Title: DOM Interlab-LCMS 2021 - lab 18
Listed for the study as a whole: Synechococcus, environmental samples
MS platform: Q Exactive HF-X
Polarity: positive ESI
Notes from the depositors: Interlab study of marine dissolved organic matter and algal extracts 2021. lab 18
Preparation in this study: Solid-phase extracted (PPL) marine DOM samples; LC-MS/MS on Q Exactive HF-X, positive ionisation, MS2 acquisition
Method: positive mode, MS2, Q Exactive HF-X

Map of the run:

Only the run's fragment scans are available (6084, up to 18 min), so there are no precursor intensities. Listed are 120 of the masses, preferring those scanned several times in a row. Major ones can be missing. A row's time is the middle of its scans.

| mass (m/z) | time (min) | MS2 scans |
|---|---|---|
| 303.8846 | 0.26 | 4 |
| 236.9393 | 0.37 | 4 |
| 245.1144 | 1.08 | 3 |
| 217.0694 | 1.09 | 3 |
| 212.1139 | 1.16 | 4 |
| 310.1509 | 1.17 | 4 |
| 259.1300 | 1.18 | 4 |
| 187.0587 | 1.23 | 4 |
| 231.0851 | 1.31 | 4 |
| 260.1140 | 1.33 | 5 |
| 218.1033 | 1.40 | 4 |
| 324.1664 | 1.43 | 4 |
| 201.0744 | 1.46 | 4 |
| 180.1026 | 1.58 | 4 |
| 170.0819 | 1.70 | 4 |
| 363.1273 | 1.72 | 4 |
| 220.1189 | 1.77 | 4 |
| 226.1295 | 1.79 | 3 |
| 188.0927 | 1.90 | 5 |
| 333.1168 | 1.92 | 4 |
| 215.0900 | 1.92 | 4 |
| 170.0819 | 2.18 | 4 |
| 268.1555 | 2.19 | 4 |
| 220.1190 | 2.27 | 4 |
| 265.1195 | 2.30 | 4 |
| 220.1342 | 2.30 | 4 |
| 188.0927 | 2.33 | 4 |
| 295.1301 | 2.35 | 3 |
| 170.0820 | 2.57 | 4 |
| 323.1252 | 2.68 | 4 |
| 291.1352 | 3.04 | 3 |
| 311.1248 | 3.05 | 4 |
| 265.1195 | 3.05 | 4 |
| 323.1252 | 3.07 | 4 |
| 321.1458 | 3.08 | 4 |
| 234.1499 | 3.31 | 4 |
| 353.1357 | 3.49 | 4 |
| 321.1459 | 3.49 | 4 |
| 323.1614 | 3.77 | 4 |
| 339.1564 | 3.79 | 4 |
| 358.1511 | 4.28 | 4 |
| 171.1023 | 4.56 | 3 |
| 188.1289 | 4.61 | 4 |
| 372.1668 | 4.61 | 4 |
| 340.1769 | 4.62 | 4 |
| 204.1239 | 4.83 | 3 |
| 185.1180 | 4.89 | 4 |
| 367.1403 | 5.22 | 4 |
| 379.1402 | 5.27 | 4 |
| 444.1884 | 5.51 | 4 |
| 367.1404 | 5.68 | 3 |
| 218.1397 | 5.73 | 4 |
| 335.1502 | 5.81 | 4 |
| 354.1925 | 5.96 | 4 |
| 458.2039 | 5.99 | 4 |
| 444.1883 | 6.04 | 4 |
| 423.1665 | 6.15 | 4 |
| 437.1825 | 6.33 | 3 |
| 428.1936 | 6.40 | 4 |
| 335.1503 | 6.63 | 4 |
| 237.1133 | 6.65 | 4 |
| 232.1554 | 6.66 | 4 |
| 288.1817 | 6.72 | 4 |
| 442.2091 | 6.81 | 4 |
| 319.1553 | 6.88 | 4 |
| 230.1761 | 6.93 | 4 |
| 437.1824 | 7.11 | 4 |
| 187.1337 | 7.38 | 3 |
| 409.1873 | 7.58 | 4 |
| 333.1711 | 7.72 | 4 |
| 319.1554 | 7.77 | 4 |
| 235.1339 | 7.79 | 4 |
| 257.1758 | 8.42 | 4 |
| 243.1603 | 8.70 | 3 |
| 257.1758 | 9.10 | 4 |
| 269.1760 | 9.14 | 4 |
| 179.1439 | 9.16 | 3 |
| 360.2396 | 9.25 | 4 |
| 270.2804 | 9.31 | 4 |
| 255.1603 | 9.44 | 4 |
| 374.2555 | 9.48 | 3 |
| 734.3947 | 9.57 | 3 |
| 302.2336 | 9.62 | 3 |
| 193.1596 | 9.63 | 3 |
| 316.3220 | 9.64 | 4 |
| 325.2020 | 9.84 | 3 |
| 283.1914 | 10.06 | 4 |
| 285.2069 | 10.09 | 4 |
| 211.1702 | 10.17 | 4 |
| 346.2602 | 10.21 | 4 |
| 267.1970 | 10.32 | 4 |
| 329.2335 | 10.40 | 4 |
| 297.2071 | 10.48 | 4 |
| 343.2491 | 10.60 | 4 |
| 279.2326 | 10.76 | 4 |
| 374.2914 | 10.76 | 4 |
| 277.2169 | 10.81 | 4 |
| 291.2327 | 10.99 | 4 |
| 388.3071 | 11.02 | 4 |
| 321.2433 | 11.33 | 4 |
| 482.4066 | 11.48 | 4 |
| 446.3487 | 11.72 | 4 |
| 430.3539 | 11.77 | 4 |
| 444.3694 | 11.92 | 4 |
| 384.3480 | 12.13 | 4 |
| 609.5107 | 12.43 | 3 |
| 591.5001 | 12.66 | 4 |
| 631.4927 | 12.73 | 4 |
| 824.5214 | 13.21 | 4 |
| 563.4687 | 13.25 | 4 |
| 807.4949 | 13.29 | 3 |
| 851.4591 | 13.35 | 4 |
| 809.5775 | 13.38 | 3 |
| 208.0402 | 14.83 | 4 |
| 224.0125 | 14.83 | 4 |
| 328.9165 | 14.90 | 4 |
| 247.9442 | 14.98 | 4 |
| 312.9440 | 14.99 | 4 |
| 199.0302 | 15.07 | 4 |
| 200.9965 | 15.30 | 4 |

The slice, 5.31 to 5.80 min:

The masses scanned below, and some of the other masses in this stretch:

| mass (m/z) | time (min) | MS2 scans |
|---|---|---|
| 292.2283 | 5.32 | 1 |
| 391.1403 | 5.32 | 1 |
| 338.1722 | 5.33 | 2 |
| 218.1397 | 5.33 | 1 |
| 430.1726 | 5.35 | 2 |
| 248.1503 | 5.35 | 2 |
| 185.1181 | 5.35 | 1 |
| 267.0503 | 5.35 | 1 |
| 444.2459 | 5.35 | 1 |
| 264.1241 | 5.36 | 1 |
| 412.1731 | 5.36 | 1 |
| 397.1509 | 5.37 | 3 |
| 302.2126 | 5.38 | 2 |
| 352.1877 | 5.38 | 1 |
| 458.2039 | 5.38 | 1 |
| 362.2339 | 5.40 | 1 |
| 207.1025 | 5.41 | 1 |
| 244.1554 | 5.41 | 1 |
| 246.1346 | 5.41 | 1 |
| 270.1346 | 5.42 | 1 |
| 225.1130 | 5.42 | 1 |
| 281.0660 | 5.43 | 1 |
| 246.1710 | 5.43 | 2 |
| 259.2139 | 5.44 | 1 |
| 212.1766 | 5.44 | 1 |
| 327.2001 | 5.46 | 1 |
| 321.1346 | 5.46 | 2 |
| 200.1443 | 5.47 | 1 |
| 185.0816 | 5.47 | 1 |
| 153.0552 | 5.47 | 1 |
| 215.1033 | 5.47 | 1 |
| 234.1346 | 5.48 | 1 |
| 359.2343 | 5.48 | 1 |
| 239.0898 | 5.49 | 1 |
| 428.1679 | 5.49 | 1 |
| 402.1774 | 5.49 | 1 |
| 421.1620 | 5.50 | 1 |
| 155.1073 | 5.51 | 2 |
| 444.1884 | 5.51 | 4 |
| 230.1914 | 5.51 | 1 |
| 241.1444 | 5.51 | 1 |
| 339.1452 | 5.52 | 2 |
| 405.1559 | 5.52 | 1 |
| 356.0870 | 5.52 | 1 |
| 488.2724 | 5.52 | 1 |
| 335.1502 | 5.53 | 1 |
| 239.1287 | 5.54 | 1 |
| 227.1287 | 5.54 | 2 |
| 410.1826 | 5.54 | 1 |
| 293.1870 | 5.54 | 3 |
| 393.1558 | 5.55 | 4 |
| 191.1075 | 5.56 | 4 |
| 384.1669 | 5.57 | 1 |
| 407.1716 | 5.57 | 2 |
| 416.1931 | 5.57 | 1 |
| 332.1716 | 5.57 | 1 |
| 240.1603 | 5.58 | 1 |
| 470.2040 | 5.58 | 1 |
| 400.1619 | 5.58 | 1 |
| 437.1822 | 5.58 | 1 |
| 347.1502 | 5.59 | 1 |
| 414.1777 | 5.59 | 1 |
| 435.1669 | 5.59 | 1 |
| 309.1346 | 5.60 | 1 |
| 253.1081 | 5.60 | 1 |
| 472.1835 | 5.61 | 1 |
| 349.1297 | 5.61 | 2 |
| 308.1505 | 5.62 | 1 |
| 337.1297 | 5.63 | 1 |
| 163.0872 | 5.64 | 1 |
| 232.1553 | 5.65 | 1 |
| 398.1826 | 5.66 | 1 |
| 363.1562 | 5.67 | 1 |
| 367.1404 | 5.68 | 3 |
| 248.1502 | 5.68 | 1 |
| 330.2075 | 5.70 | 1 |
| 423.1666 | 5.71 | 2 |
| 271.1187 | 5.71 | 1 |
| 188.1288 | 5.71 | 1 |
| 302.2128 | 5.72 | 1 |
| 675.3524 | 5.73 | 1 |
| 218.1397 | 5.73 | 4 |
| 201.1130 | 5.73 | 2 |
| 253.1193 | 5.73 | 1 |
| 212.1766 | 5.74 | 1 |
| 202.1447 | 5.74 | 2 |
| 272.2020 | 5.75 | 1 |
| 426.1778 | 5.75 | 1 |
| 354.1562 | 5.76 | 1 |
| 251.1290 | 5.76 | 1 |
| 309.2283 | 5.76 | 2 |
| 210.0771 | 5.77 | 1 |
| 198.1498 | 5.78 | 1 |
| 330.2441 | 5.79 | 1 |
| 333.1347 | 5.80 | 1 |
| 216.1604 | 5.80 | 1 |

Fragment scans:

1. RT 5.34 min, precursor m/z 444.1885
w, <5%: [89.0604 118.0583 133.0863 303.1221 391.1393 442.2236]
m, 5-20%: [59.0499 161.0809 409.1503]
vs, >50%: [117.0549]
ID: Likely formula C20H26O10 ([M+NH4]+, ion C20H30NO10+).
Peak formulas, by exact mass:
- 59.0499 C3H7O+
- 117.0549 C5H9O3+
- 161.0809 C7H13O4+
- 409.1503 C20H25O9+ (loss of H2O + NH3)

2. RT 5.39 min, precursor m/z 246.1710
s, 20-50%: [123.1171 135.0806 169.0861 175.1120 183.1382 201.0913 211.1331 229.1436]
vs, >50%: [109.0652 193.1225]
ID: Ion formula C12H24NO4+; adduct and structure open.
Peak formulas, by exact mass:
- 109.0652 C7H9O+
- 123.1171 C9H15+
- 135.0806 C9H11O+
- 169.0861 C9H13O3+
- 175.1120 C12H15O+
- 183.1382 C11H19O2+ (loss of CH5NO2)
- 193.1225 C12H17O2+ (loss of 2 H2O + NH3)
- 211.1331 C12H19O3+ (loss of H2O + NH3)
- 229.1436 C12H21O4+ (loss of NH3)

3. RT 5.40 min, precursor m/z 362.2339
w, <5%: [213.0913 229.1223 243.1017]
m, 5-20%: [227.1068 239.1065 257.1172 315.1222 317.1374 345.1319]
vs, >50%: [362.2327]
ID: Tentative composition C21H32NO4+.

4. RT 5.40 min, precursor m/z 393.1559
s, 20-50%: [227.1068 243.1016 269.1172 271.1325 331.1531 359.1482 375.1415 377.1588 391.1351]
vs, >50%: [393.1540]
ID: Likely formula C20H24O8 ([M+H]+, ion C20H25O8+).
Peak formulas, by exact mass:
- 227.1068 C15H15O2+
- 243.1016 C15H15O3+
- 269.1172 C17H17O3+
- 271.1325 C17H19O3+
- 393.1540 C20H25O8+ (precursor)

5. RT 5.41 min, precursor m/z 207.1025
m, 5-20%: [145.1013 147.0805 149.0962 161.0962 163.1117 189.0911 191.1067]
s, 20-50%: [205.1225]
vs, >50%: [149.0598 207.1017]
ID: Ion formula C12H15O3+; adduct and structure open.
Peak formulas, by exact mass:
- 145.1013 C11H13+ (loss of CH2O3)
- 147.0805 C10H11O+ (loss of C2H4O2)
- 149.0598 C9H9O2+ (loss of C3H6O)
- 149.0962 C10H13O+ (loss of C2H2O2)
- 161.0962 C11H13O+ (loss of CH2O2)
- 163.1117 C11H15O+ (loss of CO2)
- 189.0911 C12H13O2+ (loss of H2O)
- 207.1017 C12H15O3+ (precursor)

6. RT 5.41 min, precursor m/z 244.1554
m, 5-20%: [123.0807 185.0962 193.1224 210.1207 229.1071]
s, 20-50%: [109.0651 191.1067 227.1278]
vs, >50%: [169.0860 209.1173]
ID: Ion formula C12H22NO4+; adduct and structure open.
Peak formulas, by exact mass:
- 109.0651 C7H9O+
- 123.0807 C8H11O+
- 169.0860 C9H13O3+ (loss of C3H9NO)
- 191.1067 C12H15O2+ (loss of 2 H2O + NH3)
- 209.1173 C12H17O3+ (loss of H2O + NH3)
- 227.1278 C12H19O4+ (loss of NH3)

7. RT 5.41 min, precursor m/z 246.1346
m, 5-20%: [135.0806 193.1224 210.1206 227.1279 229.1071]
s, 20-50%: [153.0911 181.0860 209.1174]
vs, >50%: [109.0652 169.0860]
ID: Likely formula C11H16O5 ([M+NH4]+, ion C11H20NO5+).
Peak formulas, by exact mass:
- 109.0652 C7H9O+
- 135.0806 C9H11O+
- 153.0911 C9H13O2+ (loss of C2H7NO3)
- 169.0860 C9H13O3+ (loss of C2H7NO2)
- 181.0860 C10H13O3+
- 229.1071 C11H17O5+ (loss of NH3)

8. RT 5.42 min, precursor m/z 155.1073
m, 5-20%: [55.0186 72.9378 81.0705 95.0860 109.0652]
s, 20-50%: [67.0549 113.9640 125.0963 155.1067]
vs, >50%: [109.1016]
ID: Likely formula C9H14O2 ([M+H]+, ion C9H15O2+).
Peak formulas, by exact mass:
- 55.0186 C3H3O+
- 67.0549 C5H7+ (loss of C4H8O2)
- 81.0705 C6H9+ (loss of C3H6O2)
- 95.0860 C7H11+ (loss of C2H4O2)
- 109.0652 C7H9O+ (loss of C2H6O)
- 109.1016 C8H13+ (loss of CH2O2)
- 125.0963 C8H13O+ (loss of CH2O)
- 155.1067 C9H15O2+ (precursor)

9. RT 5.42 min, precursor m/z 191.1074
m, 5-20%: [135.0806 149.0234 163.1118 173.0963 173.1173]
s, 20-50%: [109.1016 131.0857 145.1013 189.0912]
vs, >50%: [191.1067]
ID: Ion formula C12H15O2+; adduct and structure open.
Peak formulas, by exact mass:
- 109.1016 C8H13+ (loss of C4H2O2)
- 131.0857 C10H11+ (loss of C2H4O2)
- 135.0806 C9H11O+ (loss of C3H4O)
- 145.1013 C11H13+ (loss of CH2O2)
- 163.1118 C11H15O+ (loss of CO)
- 173.0963 C12H13O+ (loss of H2O)
- 191.1067 C12H15O2+ (precursor)

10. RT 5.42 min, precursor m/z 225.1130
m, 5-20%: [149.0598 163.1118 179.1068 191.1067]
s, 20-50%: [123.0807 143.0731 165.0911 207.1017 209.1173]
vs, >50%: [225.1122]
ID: Likely formula C12H16O4 ([M+H]+, ion C12H17O4+).
Peak formulas, by exact mass:
- 123.0807 C8H11O+
- 149.0598 C9H9O2+ (loss of C3H8O2)
- 163.1118 C11H15O+ (loss of CH2O3)
- 165.0911 C10H13O2+ (loss of C2H4O2)
- 179.1068 C11H15O2+ (loss of CH2O2)
- 207.1017 C12H15O3+ (loss of H2O)
- 225.1122 C12H17O4+ (precursor)

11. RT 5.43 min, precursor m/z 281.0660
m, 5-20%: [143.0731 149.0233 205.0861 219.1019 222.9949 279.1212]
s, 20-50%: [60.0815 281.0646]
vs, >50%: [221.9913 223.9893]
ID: Ion formula C13H18BrN2+; adduct and structure open.
Peak formulas, by exact mass:
- 60.0815 C3H10N+
- 221.9913 C10H9BrN+ (loss of C3H9N)
- 281.0646 C13H18BrN2+ (precursor)

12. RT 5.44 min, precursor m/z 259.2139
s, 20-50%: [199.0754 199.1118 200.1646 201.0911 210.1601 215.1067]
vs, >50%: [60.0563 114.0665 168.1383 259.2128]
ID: Low-mass fragments fit 114.0665 C4H8N3O+. No confident formula. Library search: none.

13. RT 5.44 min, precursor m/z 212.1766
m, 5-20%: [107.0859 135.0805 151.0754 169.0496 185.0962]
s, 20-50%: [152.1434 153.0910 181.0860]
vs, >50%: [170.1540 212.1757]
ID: Tentative composition C11H22N3O+. This spectrum alone may not be enough to confirm it.

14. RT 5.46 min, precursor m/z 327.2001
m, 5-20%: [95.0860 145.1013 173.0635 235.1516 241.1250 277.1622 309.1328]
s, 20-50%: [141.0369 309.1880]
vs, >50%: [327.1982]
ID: Ion formula C18H31O3S+; adduct and structure open.
Peak formulas, by exact mass:
- 95.0860 C7H11+
- 141.0369 C7H9OS+
- 145.1013 C11H13+
- 173.0635 C8H13O2S+
- 235.1516 C15H23S+ (loss of C3H8O3)
- 277.1622 C17H25OS+
- 309.1880 C18H29O2S+ (loss of H2O)
- 327.1982 C18H31O3S+ (precursor)

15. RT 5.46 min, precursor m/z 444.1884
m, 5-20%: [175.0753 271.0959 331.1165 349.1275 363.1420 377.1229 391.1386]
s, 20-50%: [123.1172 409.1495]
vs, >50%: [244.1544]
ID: Tentative composition C20H30NO10+.
Peak formulas, by exact mass:
- 123.1172 C9H15+
- 175.0753 C11H11O2+
- 244.1544 C12H22NO4+
- 349.1275 C18H21O7+
- 377.1229 C19H21O8+
- 391.1386 C20H23O8+ (loss of 2 H2O + NH3)
- 409.1495 C20H25O9+ (loss of H2O + NH3)

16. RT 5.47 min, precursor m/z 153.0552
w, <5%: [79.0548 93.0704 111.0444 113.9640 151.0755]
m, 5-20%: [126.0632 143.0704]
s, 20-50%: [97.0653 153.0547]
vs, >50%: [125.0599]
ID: Ion formula C8H9O3+; adduct and structure open.
Peak formulas, by exact mass:
- 97.0653 C6H9O+ (loss of C2O2)
- 111.0444 C6H7O2+ (loss of C2H2O)
- 125.0599 C7H9O2+ (loss of CO)
- 153.0547 C8H9O3+ (precursor)

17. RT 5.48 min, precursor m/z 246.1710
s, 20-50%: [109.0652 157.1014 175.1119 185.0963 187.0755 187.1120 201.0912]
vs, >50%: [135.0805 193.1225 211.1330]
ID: Ion formula C12H24NO4+; adduct and structure open.

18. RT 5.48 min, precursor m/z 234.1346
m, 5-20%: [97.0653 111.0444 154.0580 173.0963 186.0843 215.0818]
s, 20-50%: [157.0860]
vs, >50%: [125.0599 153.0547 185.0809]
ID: Likely formula C10H16O5 ([M+NH4]+, ion C10H20NO5+).
Peak formulas, by exact mass:
- 97.0653 C6H9O+
- 111.0444 C6H7O2+
- 125.0599 C7H9O2+
- 153.0547 C8H9O3+
- 157.0860 C8H13O3+ (loss of C2H7NO2)
- 185.0809 C9H13O4+

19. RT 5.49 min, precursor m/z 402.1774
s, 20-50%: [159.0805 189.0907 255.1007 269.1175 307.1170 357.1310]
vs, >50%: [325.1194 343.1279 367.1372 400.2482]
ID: Tentative composition C18H28NO9+.
Peak formulas, by exact mass:
- 159.0805 C11H11O+
- 189.0907 C12H13O2+
- 269.1175 C17H17O3+
- 307.1170 C16H19O6+
- 343.1279 C15H21NO8+•

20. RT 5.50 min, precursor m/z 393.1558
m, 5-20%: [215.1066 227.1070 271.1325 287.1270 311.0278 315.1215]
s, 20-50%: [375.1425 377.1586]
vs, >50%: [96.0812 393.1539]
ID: Likely formula C20H24O8 ([M+H]+, ion C20H25O8+).
Peak formulas, by exact mass:
- 215.1066 C14H15O2+
- 227.1070 C15H15O2+
- 271.1325 C17H19O3+
- 393.1539 C20H25O8+ (precursor)

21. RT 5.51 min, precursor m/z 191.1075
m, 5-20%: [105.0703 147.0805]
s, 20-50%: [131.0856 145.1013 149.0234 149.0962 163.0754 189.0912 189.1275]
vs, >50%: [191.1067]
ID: Ion formula C12H15O2+; adduct and structure open.
Peak formulas, by exact mass:
- 105.0703 C8H9+ (loss of C4H6O2)
- 131.0856 C10H11+ (loss of C2H4O2)
- 145.1013 C11H13+ (loss of CH2O2)
- 147.0805 C10H11O+ (loss of C2H4O)
- 149.0962 C10H13O+ (loss of C2H2O)
- 163.0754 C10H11O2+ (loss of C2H4)
- 191.1067 C12H15O2+ (precursor)

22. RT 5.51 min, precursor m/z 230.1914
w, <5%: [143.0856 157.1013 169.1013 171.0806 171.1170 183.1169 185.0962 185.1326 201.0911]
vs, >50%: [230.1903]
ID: Tentative composition C16H24N+.

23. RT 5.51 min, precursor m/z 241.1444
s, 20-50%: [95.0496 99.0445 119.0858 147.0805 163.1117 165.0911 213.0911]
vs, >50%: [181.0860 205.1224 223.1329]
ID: Likely formula C13H20O4 ([M+H]+, ion C13H21O4+).
Peak formulas, by exact mass:
- 95.0496 C6H7O+
- 99.0445 C5H7O2+
- 119.0858 C9H11+
- 147.0805 C10H11O+
- 163.1117 C11H15O+ (loss of C2H6O3)
- 165.0911 C10H13O2+ (loss of C3H8O2)
- 181.0860 C10H13O3+ (loss of C3H8O)
- 205.1224 C13H17O2+ (loss of 2 H2O)
- 223.1329 C13H19O3+ (loss of H2O)

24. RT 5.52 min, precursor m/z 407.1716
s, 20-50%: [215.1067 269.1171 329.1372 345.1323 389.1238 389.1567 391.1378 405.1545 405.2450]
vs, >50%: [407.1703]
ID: Likely formula C21H26O8 ([M+H]+, ion C21H27O8+).
Chance of each structure for C21H26O8 [M+H]+:
- Ailantinol A, COC(=O)C(C)C1CC(=O)OC2CC3C(C)=CC(=O)C(O)C3(C)C3C(=O)OCC213 0.20
- none of these 0.80
Peak formulas, by exact mass:
- 215.1067 C14H15O2+
- 269.1171 C17H17O3+
- 407.1703 C21H27O8+ (precursor)

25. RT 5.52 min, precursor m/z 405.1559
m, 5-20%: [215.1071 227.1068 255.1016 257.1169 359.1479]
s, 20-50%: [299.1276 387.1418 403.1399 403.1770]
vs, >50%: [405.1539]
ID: Likely formula C21H24O8 ([M+H]+, ion C21H25O8+).
Peak formulas, by exact mass:
- 215.1071 C14H15O2+
- 227.1068 C15H15O2+
- 255.1016 C16H15O3+
- 257.1169 C16H17O3+
- 299.1276 C18H19O4+
- 405.1539 C21H25O8+ (precursor)

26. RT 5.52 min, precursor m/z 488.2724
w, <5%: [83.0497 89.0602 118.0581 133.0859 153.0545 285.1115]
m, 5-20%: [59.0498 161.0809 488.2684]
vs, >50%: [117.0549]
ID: Likely formula C20H38O12 ([M+NH4]+, ion C20H42NO12+).
Chance of each structure for C20H38O12 [M+NH4]+:
- COC(=O)COCCOCCOCCOCCOCCOCCOCCOCC(=O)OC 0.46
- O=C(O)CCOCCOCCOCCOCCOCCOCCOCCOCCC(=O)O 0.08
- none of these 0.46
Peak formulas, by exact mass:
- 59.0498 C3H7O+
- 89.0602 C4H9O2+
- 117.0549 C5H9O3+
- 161.0809 C7H13O4+
- 488.2684 C20H42NO12+ (precursor)

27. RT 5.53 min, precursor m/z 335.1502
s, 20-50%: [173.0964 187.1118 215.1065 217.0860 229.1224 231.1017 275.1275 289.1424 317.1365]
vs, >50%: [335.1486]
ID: Likely formula C18H22O6 ([M+H]+, ion C18H23O6+).
Peak formulas, by exact mass:
- 173.0964 C12H13O+
- 187.1118 C13H15O+
- 215.1065 C14H15O2+
- 217.0860 C13H13O3+
- 229.1224 C15H17O2+
- 231.1017 C14H15O3+
- 275.1275 C16H19O4+ (loss of C2H4O2)
- 335.1486 C18H23O6+ (precursor)

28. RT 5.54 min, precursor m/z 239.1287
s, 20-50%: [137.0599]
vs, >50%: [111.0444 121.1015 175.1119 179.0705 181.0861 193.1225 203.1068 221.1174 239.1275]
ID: Ion formula C13H19O4+; adduct and structure open.
Peak formulas, by exact mass:
- 111.0444 C6H7O2+
- 121.1015 C9H13+
- 137.0599 C8H9O2+
- 175.1119 C12H15O+ (loss of CH2O2 + H2O)
- 179.0705 C10H11O3+ (loss of C3H8O)
- 181.0861 C10H13O3+ (loss of C3H6O)
- 193.1225 C12H17O2+ (loss of CH2O2)
- 203.1068 C13H15O2+ (loss of 2 H2O)
- 221.1174 C13H17O3+ (loss of H2O)
- 239.1275 C13H19O4+ (precursor)

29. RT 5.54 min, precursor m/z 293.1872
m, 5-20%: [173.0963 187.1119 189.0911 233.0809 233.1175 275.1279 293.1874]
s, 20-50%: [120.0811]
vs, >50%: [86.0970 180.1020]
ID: [M+H]+ of C16H24N2O3; a weak lead is COC(=O)C(Cc1ccccc1)NC(=O)C(N)CC(C)C or something close to it. Likely class: Carboxylic acids and derivatives.
Chance of each structure for C16H24N2O3 [M+H]+:
- COC(=O)C(Cc1ccccc1)NC(=O)C(N)CC(C)C 0.39
- none of these 0.61
Peak formulas, by exact mass:
- 86.0970 C5H12N+
- 120.0811 C8H10N+
- 173.0963 C12H13O+
- 180.1020 C10H14NO2+
- 187.1119 C13H15O+
- 189.0911 C12H13O2+
- 233.1175 C14H17O3+ (loss of C2H8N2)
- 293.1874 C16H25N2O3+ (precursor)

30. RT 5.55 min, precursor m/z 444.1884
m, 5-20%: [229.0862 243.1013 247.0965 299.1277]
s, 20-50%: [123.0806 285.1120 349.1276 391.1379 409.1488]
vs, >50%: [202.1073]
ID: Tentative composition C20H30NO10+.
Peak formulas, by exact mass:
- 123.0806 C8H11O+
- 202.1073 C9H16NO4+
- 229.0862 C14H13O3+
- 243.1013 C15H15O3+
- 247.0965 C14H15O4+
- 285.1120 C17H17O4+
- 299.1277 C18H19O4+
- 349.1276 C18H21O7+
- 409.1488 C20H25O9+ (loss of H2O + NH3)

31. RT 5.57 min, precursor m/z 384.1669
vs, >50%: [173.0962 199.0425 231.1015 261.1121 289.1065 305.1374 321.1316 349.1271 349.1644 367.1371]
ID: Tentative composition C18H26NO8+.
Peak formulas, by exact mass:
- 173.0962 C12H13O+
- 231.1015 C14H15O3+
- 261.1121 C15H17O4+
- 289.1065 C16H17O5+

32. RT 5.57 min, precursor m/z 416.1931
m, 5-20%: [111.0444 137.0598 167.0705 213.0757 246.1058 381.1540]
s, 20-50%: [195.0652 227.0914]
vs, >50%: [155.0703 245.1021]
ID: Likely formula C19H26O9 ([M+NH4]+, ion C19H30NO9+).
Peak formulas, by exact mass:
- 111.0444 C6H7O2+
- 137.0598 C8H9O2+
- 155.0703 C8H11O3+
- 167.0705 C9H11O3+
- 195.0652 C10H11O4+
- 213.0757 C10H13O5+
- 227.0914 C11H15O5+
- 245.1021 C11H17O6+
- 381.1540 C19H25O8+ (loss of H2O + NH3)

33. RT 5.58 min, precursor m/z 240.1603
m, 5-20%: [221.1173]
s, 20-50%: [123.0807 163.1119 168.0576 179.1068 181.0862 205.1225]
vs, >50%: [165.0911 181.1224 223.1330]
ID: Ion formula C13H22NO3+; adduct and structure open.
Peak formulas, by exact mass:
- 123.0807 C8H11O+
- 163.1119 C11H15O+ (loss of C2H7NO2)
- 165.0911 C10H13O2+ (loss of C3H9NO)
- 179.1068 C11H15O2+ (loss of C2H7NO)
- 181.0862 C10H13O3+ (loss of C3H9N)
- 181.1224 C11H17O2+ (loss of C2H5NO)
- 205.1225 C13H17O2+ (loss of H2O + NH3)
- 223.1330 C13H19O3+ (loss of NH3)

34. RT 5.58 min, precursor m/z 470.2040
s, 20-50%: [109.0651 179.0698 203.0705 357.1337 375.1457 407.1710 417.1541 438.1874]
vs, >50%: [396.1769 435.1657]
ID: Losses from the precursor: H2O + NH3 to 435.1657. No confident formula. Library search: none.

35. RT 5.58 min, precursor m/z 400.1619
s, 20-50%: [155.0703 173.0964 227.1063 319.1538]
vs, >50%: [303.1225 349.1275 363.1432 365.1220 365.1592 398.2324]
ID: Tentative composition C18H26NO9+.
Chance of each structure for C18H22O9 [M+NH4]+:
- CC(O)C1OC(=O)C=C2C3(C)C(O)C(O)C(O)C4(C)C(=O)OC(C43)C3OC213 0.13
- none of these 0.87
Peak formulas, by exact mass:
- 155.0703 C8H11O3+
- 173.0964 C12H13O+
- 227.1063 C15H15O2+
- 303.1225 C17H19O5+

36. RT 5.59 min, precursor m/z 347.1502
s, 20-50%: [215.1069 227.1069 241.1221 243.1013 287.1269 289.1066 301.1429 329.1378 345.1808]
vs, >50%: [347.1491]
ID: Ion formula C19H23O6+; adduct and structure open.
Peak formulas, by exact mass:
- 215.1069 C14H15O2+
- 227.1069 C15H15O2+
- 241.1221 C16H17O2+
- 243.1013 C15H15O3+
- 289.1066 C16H17O5+ (loss of C3H6O)
- 301.1429 C18H21O4+ (loss of CH2O2)
- 329.1378 C19H21O5+ (loss of H2O)
- 347.1491 C19H23O6+ (precursor)

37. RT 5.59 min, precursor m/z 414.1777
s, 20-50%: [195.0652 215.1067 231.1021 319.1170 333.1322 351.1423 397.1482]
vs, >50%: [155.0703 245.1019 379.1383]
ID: Tentative composition C19H28NO9+.
Peak formulas, by exact mass:
- 155.0703 C8H11O3+
- 195.0652 C10H11O4+
- 215.1067 C14H15O2+
- 231.1021 C14H15O3+
- 245.1019 C11H17O6+
- 319.1170 C17H19O6+
- 379.1383 C19H23O8+ (loss of H2O + NH3)

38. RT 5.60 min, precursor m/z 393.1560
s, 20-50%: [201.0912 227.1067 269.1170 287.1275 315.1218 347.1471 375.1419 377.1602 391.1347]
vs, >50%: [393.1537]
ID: Likely formula C20H24O8 ([M+H]+, ion C20H25O8+).
Peak formulas, by exact mass:
- 201.0912 C13H13O2+
- 227.1067 C15H15O2+
- 269.1170 C17H17O3+
- 287.1275 C17H19O4+
- 393.1537 C20H25O8+ (precursor)

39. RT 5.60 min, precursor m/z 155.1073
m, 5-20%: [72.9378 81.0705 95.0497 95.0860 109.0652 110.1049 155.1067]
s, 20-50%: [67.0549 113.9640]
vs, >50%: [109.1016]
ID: Ion formula C9H15O2+; adduct and structure open.
Peak formulas, by exact mass:
- 67.0549 C5H7+ (loss of C4H8O2)
- 81.0705 C6H9+ (loss of C3H6O2)
- 95.0497 C6H7O+ (loss of C3H8O)
- 95.0860 C7H11+ (loss of C2H4O2)
- 109.0652 C7H9O+ (loss of C2H6O)
- 109.1016 C8H13+ (loss of CH2O2)
- 155.1067 C9H15O2+ (precursor)

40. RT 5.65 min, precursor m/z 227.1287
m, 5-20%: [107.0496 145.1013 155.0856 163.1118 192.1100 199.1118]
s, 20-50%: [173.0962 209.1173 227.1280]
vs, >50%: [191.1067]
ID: Likely formula C12H18O4 ([M+H]+, ion C12H19O4+).
Peak formulas, by exact mass:
- 107.0496 C7H7O+
- 145.1013 C11H13+
- 155.0856 C12H11+
- 163.1118 C11H15O+ (loss of CH2O2 + H2O)
- 173.0962 C12H13O+ (loss of 3 H2O)
- 191.1067 C12H15O2+ (loss of 2 H2O)
- 209.1173 C12H17O3+ (loss of H2O)
- 227.1280 C12H19O4+ (precursor)

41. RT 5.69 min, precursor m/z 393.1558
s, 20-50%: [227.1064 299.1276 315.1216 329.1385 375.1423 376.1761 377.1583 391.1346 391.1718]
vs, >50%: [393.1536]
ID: Tentative composition C20H25O8+.
Peak formulas, by exact mass:
- 227.1064 C15H15O2+
- 299.1276 C18H19O4+ (loss of C2H6O4)
- 329.1385 C19H21O5+ (loss of CH2O2 + H2O)
- 393.1536 C20H25O8+ (precursor)

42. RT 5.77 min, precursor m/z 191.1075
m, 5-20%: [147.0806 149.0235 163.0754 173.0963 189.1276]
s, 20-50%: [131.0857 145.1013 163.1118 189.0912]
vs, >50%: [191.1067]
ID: Ion formula C12H15O2+; adduct and structure open.
Peak formulas, by exact mass:
- 131.0857 C10H11+ (loss of C2H4O2)
- 145.1013 C11H13+ (loss of CH2O2)
- 147.0806 C10H11O+ (loss of C2H4O)
- 163.0754 C10H11O2+ (loss of C2H4)
- 163.1118 C11H15O+ (loss of CO)
- 173.0963 C12H13O+ (loss of H2O)
- 191.1067 C12H15O2+ (precursor)

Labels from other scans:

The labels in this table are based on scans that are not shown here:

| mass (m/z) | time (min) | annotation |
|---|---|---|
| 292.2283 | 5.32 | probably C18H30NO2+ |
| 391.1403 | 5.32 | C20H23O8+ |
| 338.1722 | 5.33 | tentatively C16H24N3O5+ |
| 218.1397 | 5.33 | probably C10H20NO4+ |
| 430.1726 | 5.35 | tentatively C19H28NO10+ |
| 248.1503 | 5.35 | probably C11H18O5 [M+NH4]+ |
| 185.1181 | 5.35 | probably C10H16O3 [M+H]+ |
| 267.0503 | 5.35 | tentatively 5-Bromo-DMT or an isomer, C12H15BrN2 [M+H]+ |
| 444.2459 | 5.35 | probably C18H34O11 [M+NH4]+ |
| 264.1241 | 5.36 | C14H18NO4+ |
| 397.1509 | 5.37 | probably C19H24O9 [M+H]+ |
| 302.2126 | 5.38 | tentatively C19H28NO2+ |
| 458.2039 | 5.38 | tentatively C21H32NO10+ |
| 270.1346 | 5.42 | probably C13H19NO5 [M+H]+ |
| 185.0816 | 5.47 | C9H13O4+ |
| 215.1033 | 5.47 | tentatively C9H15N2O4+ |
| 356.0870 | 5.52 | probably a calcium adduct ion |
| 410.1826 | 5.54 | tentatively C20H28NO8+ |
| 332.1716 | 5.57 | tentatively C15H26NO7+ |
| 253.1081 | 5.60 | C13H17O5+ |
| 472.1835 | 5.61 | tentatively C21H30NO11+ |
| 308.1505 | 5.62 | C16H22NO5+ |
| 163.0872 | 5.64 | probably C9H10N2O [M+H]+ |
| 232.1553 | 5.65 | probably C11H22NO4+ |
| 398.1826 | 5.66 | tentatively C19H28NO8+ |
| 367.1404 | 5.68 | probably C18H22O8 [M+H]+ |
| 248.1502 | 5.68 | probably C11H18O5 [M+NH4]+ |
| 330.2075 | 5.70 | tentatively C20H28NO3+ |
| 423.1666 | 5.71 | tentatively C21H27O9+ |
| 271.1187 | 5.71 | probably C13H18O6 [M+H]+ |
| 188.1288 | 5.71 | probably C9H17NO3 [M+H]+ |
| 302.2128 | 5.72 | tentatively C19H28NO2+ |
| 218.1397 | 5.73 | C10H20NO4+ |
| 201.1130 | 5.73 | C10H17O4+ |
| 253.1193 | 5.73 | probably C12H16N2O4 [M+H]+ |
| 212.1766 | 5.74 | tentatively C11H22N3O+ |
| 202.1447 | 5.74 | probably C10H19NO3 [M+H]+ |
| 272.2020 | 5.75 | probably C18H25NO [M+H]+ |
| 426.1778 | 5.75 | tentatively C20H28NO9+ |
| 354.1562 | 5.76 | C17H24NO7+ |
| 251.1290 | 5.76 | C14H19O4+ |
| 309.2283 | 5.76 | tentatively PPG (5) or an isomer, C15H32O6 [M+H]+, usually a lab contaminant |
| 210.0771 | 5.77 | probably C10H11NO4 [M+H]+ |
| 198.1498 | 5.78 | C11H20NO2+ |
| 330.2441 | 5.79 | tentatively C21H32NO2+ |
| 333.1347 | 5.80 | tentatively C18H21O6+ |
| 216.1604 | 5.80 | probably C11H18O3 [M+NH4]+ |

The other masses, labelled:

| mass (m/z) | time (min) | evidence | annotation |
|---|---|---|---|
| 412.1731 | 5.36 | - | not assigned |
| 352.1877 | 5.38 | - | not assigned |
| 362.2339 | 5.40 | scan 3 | tentatively C21H32NO4+ |
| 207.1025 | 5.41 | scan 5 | C12H15O3+ |
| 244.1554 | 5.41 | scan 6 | C12H22NO4+ |
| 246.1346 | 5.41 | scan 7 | probably C11H16O5 [M+NH4]+ |
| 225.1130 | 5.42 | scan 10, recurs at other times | probably C12H16O4 [M+H]+ (perhaps background, or a peak's tail) |
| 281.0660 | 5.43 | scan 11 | C13H18BrN2+ |
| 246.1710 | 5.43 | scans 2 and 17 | C12H24NO4+ |
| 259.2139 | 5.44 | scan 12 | not assigned |
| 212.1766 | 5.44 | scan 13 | tentatively C11H22N3O+ |
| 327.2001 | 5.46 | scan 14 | C18H31O3S+ |
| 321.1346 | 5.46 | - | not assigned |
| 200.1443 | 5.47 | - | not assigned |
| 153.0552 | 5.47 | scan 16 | C8H9O3+ |
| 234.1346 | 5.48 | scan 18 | probably C10H16O5 [M+NH4]+ |
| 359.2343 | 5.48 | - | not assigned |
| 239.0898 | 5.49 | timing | probably [M+Na]+ of the molecule that gives 234.1346 (C10H16O5) |
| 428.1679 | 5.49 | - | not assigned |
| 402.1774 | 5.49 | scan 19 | tentatively C18H28NO9+ |
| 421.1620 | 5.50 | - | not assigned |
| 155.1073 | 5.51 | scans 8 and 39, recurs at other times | probably C9H14O2 [M+H]+ (perhaps background, or a peak's tail) |
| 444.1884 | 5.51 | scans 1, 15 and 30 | probably C20H26O10 [M+NH4]+ |
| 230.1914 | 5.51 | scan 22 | tentatively C16H24N+ |
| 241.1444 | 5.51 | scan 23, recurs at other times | probably C13H20O4 [M+H]+ (perhaps background, or a peak's tail) |
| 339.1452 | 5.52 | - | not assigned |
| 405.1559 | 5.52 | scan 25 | probably C21H24O8 [M+H]+ |
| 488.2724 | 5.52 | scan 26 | probably C20H38O12 [M+NH4]+ |
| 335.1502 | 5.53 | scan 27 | probably C18H22O6 [M+H]+ |
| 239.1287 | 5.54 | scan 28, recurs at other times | C13H19O4+ (perhaps background, or a peak's tail) |
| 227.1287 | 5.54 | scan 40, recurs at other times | probably C12H18O4 [M+H]+ (perhaps background, or a peak's tail) |
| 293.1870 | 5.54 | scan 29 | tentatively COC(=O)C(Cc1ccccc1)NC(=O)C(N)CC(C)C or an isomer, C16H24N2O3 [M+H]+ |
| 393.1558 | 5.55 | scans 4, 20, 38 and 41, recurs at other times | probably C20H24O8 [M+H]+ (perhaps background, or a peak's tail) |
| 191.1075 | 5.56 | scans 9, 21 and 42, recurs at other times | C12H15O2+ (perhaps background, or a peak's tail) |
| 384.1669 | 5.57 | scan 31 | tentatively C18H26NO8+ |
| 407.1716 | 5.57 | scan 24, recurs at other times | probably C21H26O8 [M+H]+ (perhaps background, or a peak's tail) |
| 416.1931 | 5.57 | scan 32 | probably C19H26O9 [M+NH4]+ |
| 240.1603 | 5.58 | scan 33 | C13H22NO3+ |
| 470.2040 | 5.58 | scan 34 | not assigned |
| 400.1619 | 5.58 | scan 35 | tentatively C18H26NO9+ |
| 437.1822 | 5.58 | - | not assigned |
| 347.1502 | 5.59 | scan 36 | C19H23O6+ |
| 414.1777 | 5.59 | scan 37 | tentatively C19H28NO9+ |
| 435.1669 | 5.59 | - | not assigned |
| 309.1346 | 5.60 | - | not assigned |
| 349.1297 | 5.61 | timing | probably [M+H-H2O]+ of the molecule that gives 367.1404 (C18H22O8) |
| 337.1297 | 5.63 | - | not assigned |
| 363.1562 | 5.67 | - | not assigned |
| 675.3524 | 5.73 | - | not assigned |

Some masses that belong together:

- At 5.48 min, 2 masses probably come from one molecule, C10H16O5: 234.1346 [M+NH4]+ and 239.0898 [M+Na]+.
- At 5.68 min, 2 masses probably come from one molecule, C18H22O8: 367.1404 [M+H]+ and 349.1297 [M+H-H2O]+.